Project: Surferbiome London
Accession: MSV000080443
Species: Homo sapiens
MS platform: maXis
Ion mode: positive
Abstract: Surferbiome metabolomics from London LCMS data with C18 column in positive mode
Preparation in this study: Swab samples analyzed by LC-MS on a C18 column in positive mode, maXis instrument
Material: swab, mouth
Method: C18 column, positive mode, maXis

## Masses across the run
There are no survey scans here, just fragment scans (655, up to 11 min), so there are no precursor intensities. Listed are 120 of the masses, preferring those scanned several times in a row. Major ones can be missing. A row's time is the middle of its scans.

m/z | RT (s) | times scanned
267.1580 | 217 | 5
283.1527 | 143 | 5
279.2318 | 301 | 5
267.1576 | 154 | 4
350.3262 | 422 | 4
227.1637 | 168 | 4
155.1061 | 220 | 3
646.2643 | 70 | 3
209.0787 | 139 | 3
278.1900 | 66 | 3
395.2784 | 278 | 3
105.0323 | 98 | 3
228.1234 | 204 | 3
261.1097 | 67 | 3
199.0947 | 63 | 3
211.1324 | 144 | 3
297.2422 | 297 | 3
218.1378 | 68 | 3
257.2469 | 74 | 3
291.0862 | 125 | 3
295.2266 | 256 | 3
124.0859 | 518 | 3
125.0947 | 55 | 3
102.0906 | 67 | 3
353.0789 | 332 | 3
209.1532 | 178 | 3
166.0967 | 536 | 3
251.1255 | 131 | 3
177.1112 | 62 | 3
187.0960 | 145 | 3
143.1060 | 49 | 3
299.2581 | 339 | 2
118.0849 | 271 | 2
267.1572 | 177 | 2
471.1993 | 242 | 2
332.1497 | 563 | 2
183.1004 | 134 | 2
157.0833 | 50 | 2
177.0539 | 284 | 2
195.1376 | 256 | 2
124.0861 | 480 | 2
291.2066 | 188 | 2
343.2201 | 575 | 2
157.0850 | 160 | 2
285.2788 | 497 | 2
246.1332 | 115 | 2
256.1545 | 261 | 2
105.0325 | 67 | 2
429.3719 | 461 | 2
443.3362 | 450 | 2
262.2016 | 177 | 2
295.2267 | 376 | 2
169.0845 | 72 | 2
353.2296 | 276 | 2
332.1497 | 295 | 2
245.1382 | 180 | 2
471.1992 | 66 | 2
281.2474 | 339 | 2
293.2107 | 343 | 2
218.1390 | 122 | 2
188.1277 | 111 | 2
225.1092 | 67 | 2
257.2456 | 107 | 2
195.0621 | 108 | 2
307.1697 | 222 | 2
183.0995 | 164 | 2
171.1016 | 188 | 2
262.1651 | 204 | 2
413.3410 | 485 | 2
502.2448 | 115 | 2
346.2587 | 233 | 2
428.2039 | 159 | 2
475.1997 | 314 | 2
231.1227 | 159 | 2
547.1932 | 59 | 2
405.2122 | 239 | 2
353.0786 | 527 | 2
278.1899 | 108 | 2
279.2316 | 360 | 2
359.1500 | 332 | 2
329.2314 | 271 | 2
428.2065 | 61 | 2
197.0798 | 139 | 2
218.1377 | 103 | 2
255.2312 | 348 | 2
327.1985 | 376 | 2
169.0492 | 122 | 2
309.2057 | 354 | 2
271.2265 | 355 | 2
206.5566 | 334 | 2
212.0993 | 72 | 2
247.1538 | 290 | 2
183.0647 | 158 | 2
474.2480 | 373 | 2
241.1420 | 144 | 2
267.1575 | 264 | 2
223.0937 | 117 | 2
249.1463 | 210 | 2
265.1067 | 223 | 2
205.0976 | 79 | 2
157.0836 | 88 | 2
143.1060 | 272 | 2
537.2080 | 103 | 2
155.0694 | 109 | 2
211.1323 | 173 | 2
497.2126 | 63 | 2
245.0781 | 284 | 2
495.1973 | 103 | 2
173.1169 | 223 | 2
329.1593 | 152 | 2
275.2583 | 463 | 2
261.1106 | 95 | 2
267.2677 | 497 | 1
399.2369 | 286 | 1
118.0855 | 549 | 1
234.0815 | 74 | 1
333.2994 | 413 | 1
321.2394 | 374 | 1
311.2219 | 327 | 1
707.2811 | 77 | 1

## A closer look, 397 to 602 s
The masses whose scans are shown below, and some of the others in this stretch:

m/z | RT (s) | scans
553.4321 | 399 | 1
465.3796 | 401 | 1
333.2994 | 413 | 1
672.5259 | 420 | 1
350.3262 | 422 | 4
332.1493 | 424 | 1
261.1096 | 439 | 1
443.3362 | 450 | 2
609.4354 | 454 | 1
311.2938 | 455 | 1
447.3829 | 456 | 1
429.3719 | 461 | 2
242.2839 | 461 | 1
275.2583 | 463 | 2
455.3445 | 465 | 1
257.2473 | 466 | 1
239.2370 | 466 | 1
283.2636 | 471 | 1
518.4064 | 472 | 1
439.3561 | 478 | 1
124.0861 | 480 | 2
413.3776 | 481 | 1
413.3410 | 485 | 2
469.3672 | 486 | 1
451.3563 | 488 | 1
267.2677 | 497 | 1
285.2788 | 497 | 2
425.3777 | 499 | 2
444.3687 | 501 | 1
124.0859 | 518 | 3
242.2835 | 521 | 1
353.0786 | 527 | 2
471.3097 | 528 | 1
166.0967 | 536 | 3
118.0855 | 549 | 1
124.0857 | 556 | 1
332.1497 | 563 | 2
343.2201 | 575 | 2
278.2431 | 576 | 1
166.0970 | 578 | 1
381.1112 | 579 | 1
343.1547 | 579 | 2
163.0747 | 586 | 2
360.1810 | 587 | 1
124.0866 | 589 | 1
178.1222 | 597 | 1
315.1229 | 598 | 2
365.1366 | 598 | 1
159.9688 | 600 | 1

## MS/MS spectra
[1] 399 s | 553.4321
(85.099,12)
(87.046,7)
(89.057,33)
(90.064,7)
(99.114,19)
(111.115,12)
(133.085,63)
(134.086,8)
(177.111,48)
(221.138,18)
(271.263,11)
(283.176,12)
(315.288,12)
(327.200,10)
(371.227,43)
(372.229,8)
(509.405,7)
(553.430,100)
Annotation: C29H61O9+; most likely C29H60O9 as [M+H]+. No structure assigned. Estimated probability 0.95. Likely class: Organooxygen compounds.
Possible structures for C29H60O9 [M+H]+ (probability):
- CCCCCCCCCCCCCOCCOCCOCCOCCOCCOCCOCCOCCO (36%)
- CC(C)CCCCCCCCCCOCCOCCOCCOCCOCCOCCOCCOCCO (5%)
- other (59%)
Peaks:
- 111.115 C8H15+
- 133.085 C6H13O3+
- 177.111 C8H17O4+
- 221.138 C10H21O5+
- 271.263 C17H35O2+
- 283.176 C12H27O7+
- 315.288 C19H39O3+
- 327.200 C14H31O8+
- 371.227 C16H35O9+
- 509.405 C27H57O8+ (loss of C2H4O)
- 553.430 C29H61O9+ precursor

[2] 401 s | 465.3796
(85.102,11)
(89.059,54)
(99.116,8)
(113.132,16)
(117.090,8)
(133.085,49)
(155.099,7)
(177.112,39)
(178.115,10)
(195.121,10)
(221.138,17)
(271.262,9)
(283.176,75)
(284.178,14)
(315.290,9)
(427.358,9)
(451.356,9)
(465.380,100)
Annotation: C25H53O7+; most likely C25H52O7 as [M+H]+. No structure assigned. Estimated probability 0.96.
Possible structures for C25H52O7 [M+H]+ (probability):
- CCCCCCCCCCCCCOCCOCCOCCOCCOCCOCCO (34%)
- CC(C)CCCCCCCCCCOCCOCCOCCOCCOCCOCCO (13%)
- other (53%)
Peaks:
- 99.116 C7H15+
- 113.132 C8H17+
- 117.090 C6H13O2+
- 195.121 C8H19O5+
- 271.262 C17H35O2+
- 283.176 C12H27O7+
- 315.290 C19H39O3+
- 465.380 C25H53O7+ precursor

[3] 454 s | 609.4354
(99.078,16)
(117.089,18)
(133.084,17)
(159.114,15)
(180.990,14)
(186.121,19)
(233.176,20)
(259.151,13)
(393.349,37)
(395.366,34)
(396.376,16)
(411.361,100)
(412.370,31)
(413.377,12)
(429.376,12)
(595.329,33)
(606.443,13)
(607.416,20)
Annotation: Tentative composition C35H61O8+. A better scan would help confirm this.

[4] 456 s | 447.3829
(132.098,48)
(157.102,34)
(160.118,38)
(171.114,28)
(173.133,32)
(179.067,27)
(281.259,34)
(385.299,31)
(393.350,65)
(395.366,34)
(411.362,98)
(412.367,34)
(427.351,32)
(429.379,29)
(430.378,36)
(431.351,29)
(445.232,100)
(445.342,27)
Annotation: Tentative composition C29H51O3+. Much of the strong signal is not assigned to this ion.

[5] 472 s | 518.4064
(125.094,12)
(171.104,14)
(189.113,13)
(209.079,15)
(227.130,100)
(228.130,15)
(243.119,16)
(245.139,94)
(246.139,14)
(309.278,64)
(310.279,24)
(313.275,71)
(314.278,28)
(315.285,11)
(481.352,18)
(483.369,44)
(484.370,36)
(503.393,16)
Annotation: Composition C28H56NO7+; not identified further. Estimated probability 0.94. Likely class: Glycerolipids.
Peaks:
- 171.104 C12H13N+•
- 189.113 C9H17O4+
- 209.079 C11H13O4+
- 227.130 C15H17NO+•
- 245.139 C15H19NO2+•
- 309.278 C20H37O2+
- 483.369 C28H51O6+ (loss of H2O + NH3)

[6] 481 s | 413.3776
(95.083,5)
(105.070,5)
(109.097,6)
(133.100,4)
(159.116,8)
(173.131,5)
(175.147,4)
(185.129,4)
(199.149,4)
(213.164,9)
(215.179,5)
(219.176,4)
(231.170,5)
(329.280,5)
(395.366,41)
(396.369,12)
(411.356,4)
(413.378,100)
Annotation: Composition C29H49O+; not identified further. Estimated probability 0.97.
Possible structures (probability):
- Ikshusterol, CCC(CCC(C)C1CCC2C3C(O)C=C4CC(O)CCC4(C)C3CCC12C)C(C)C as [M+H-H2O]+ (15%)
- 4,4-dimethyl-8,14-cholestadien-3beta-ol, CC(C)CCCC(C)C1CC=C2C3=C(CCC21C)C1(C)CCC(O)C(C)(C)C1CC3 as [M+H]+ (5%)
- other (80%)
Peaks:
- 105.070 C8H9+
- 133.100 C10H13+
- 159.116 C12H15+
- 173.131 C13H17+
- 175.147 C13H19+
- 199.149 C15H19+
- 215.179 C16H23+
- 395.366 C29H47+ (loss of H2O)
- 413.378 C29H49O+ precursor

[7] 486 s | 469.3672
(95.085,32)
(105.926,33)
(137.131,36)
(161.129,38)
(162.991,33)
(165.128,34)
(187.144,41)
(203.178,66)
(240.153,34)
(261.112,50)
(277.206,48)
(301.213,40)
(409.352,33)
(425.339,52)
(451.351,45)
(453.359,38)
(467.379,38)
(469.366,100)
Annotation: Tentative composition C31H49O3+. Much of the strong signal is not assigned to this ion.

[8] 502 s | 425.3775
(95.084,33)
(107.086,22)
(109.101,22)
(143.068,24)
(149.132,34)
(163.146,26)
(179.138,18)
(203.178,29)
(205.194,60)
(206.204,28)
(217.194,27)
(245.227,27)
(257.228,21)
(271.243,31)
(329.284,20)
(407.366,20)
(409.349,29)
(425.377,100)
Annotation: Composition C30H49O+; not identified further. Estimated probability 1.00. Likely class: Prenol lipids.
Peaks:
- 95.084 C7H11+
- 107.086 C8H11+
- 109.101 C8H13+
- 149.132 C11H17+
- 163.146 C12H19+
- 203.178 C15H23+
- 205.194 C15H25+
- 217.194 C16H25+
- 245.227 C18H29+
- 329.284 C23H37O+ (loss of C7H12)
- 407.366 C30H47+ (loss of H2O)
- 425.377 C30H49O+ precursor

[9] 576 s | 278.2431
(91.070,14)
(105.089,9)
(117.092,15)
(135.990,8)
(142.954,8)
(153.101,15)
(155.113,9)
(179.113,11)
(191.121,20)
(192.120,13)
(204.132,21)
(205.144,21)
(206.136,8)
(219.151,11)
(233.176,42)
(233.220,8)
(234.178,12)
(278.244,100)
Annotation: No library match. No confident formula. Losses from the precursor: CH3NO to 233.220.

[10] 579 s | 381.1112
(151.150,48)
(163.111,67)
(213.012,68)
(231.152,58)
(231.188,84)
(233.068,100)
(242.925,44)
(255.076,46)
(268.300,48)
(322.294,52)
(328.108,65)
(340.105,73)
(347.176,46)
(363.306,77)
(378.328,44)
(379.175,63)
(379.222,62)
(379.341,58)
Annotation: Tentative composition C20H22KO5+. This ion alone may not settle the call. Much of the strong signal is not assigned to this ion.

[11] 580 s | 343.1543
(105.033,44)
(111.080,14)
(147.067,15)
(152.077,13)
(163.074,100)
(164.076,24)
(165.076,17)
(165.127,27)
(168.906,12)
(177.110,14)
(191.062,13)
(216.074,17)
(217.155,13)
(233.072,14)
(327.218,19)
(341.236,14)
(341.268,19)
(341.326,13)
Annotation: [M+H]+ of C20H22O5; a weak lead is Di(propylene glycol) dibenzoate, CC(COCC(C)OC(=O)c1ccccc1)OC(=O)c1ccccc1 or something close to it. Much of the strong signal is not assigned to this ion.

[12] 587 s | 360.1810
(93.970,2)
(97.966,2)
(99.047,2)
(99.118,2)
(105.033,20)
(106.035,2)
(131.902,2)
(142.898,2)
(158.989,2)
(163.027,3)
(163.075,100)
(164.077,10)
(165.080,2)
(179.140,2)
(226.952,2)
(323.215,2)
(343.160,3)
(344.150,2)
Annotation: Composition C20H26NO5+; not identified further. A better scan would help confirm this. Estimated probability 0.93.
Peaks:
- 105.033 C7H5O+
- 163.075 C10H11O2+

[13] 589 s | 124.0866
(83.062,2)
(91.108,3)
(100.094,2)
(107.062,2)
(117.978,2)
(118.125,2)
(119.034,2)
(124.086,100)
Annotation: Tentative composition C6H10N3+.

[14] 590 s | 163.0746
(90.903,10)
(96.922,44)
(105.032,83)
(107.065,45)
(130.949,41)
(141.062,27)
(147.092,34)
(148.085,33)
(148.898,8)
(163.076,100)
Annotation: Tentative composition C10H11O2+. A better scan would help confirm this. Much of the strong signal is not assigned to this ion.

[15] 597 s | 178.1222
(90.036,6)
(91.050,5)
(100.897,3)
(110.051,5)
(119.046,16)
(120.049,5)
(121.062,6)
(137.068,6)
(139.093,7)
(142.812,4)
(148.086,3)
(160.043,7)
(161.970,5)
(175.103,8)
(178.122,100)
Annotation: Composition C11H16NO+; not identified further. A better scan would help confirm this.

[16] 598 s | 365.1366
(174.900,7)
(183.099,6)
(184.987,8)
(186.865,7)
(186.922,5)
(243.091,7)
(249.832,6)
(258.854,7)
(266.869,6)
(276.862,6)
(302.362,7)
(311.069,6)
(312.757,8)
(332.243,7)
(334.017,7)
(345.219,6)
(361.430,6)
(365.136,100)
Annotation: Tentative composition C20H22NaO5+. This ion alone may not settle the call.

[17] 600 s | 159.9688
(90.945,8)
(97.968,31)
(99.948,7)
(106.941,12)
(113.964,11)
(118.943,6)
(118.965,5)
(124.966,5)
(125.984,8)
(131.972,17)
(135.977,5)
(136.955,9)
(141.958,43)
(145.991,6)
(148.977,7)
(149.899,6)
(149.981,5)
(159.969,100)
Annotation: Likely inorganic or metal-containing ion. Estimated probability 0.65.

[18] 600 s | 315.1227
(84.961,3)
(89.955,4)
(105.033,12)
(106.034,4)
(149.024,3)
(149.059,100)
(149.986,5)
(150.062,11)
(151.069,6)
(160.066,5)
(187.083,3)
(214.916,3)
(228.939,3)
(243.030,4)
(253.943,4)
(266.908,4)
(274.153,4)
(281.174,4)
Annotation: [M+H]+ of C18H18O5; a weak lead is Diethylene glycol dibenzoate, O=C(OCCOCCOC(=O)c1ccccc1)c1ccccc1 or something close to it. Estimated probability 0.63.
Possible structures for C18H18O5 [M+H]+ (probability):
- Diethylene glycol dibenzoate, O=C(OCCOCCOC(=O)c1ccccc1)c1ccccc1 (43%)
- other (57%)
Peaks:
- 105.033 C7H5O+
- 149.059 C9H9O2+

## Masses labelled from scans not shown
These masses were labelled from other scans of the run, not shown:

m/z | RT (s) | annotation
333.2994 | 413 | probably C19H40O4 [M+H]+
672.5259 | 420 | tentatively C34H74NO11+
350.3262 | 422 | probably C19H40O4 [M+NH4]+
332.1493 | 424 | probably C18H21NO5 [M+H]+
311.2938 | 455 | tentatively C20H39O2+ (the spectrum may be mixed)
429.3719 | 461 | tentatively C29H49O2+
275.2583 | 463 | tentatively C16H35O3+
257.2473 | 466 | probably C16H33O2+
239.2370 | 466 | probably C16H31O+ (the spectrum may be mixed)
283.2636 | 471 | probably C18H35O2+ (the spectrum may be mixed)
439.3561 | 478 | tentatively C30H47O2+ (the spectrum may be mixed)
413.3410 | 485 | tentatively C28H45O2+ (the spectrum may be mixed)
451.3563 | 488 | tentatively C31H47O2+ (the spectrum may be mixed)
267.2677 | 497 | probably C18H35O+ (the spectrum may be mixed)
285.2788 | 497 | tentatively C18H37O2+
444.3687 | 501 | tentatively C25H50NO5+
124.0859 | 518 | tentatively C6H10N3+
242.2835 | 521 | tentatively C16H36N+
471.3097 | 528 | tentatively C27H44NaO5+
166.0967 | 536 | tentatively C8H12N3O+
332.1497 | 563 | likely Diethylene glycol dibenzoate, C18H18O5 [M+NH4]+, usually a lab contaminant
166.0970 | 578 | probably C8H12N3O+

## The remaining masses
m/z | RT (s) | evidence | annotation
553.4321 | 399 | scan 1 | probably C29H60O9 [M+H]+
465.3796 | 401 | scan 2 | probably C25H52O7 [M+H]+
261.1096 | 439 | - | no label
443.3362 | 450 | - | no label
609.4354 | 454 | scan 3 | tentatively C35H61O8+
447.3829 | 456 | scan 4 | tentatively C29H51O3+ (the spectrum may be mixed)
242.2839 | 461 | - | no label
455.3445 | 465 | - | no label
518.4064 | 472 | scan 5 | C28H56NO7+
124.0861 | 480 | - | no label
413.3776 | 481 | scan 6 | C29H49O+
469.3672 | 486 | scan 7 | tentatively C31H49O3+ (the spectrum may be mixed)
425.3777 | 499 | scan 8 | C30H49O+
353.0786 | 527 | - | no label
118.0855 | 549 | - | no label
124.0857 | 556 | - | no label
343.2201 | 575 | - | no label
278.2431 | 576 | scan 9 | no label
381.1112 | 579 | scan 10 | tentatively C20H22KO5+ (the spectrum may be mixed)
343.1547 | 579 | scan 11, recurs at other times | tentatively Di(propylene glycol) dibenzoate or an isomer, C20H22O5 [M+H]+ (the spectrum may be mixed), usually a lab contaminant (perhaps background, or a peak's tail)
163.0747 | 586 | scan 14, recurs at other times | tentatively C10H11O2+ (the spectrum may be mixed) (perhaps background, or a peak's tail)
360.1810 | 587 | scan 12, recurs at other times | probably C20H26NO5+ (perhaps background, or a peak's tail)
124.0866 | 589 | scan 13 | tentatively C6H10N3+
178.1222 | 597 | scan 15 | probably C11H16NO+
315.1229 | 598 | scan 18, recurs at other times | tentatively Diethylene glycol dibenzoate or an isomer, C18H18O5 [M+H]+, usually a lab contaminant (perhaps background, or a peak's tail)
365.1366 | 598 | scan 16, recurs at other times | tentatively C20H22NaO5+ (perhaps background, or a peak's tail)
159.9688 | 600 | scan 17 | probably an inorganic or metal-containing ion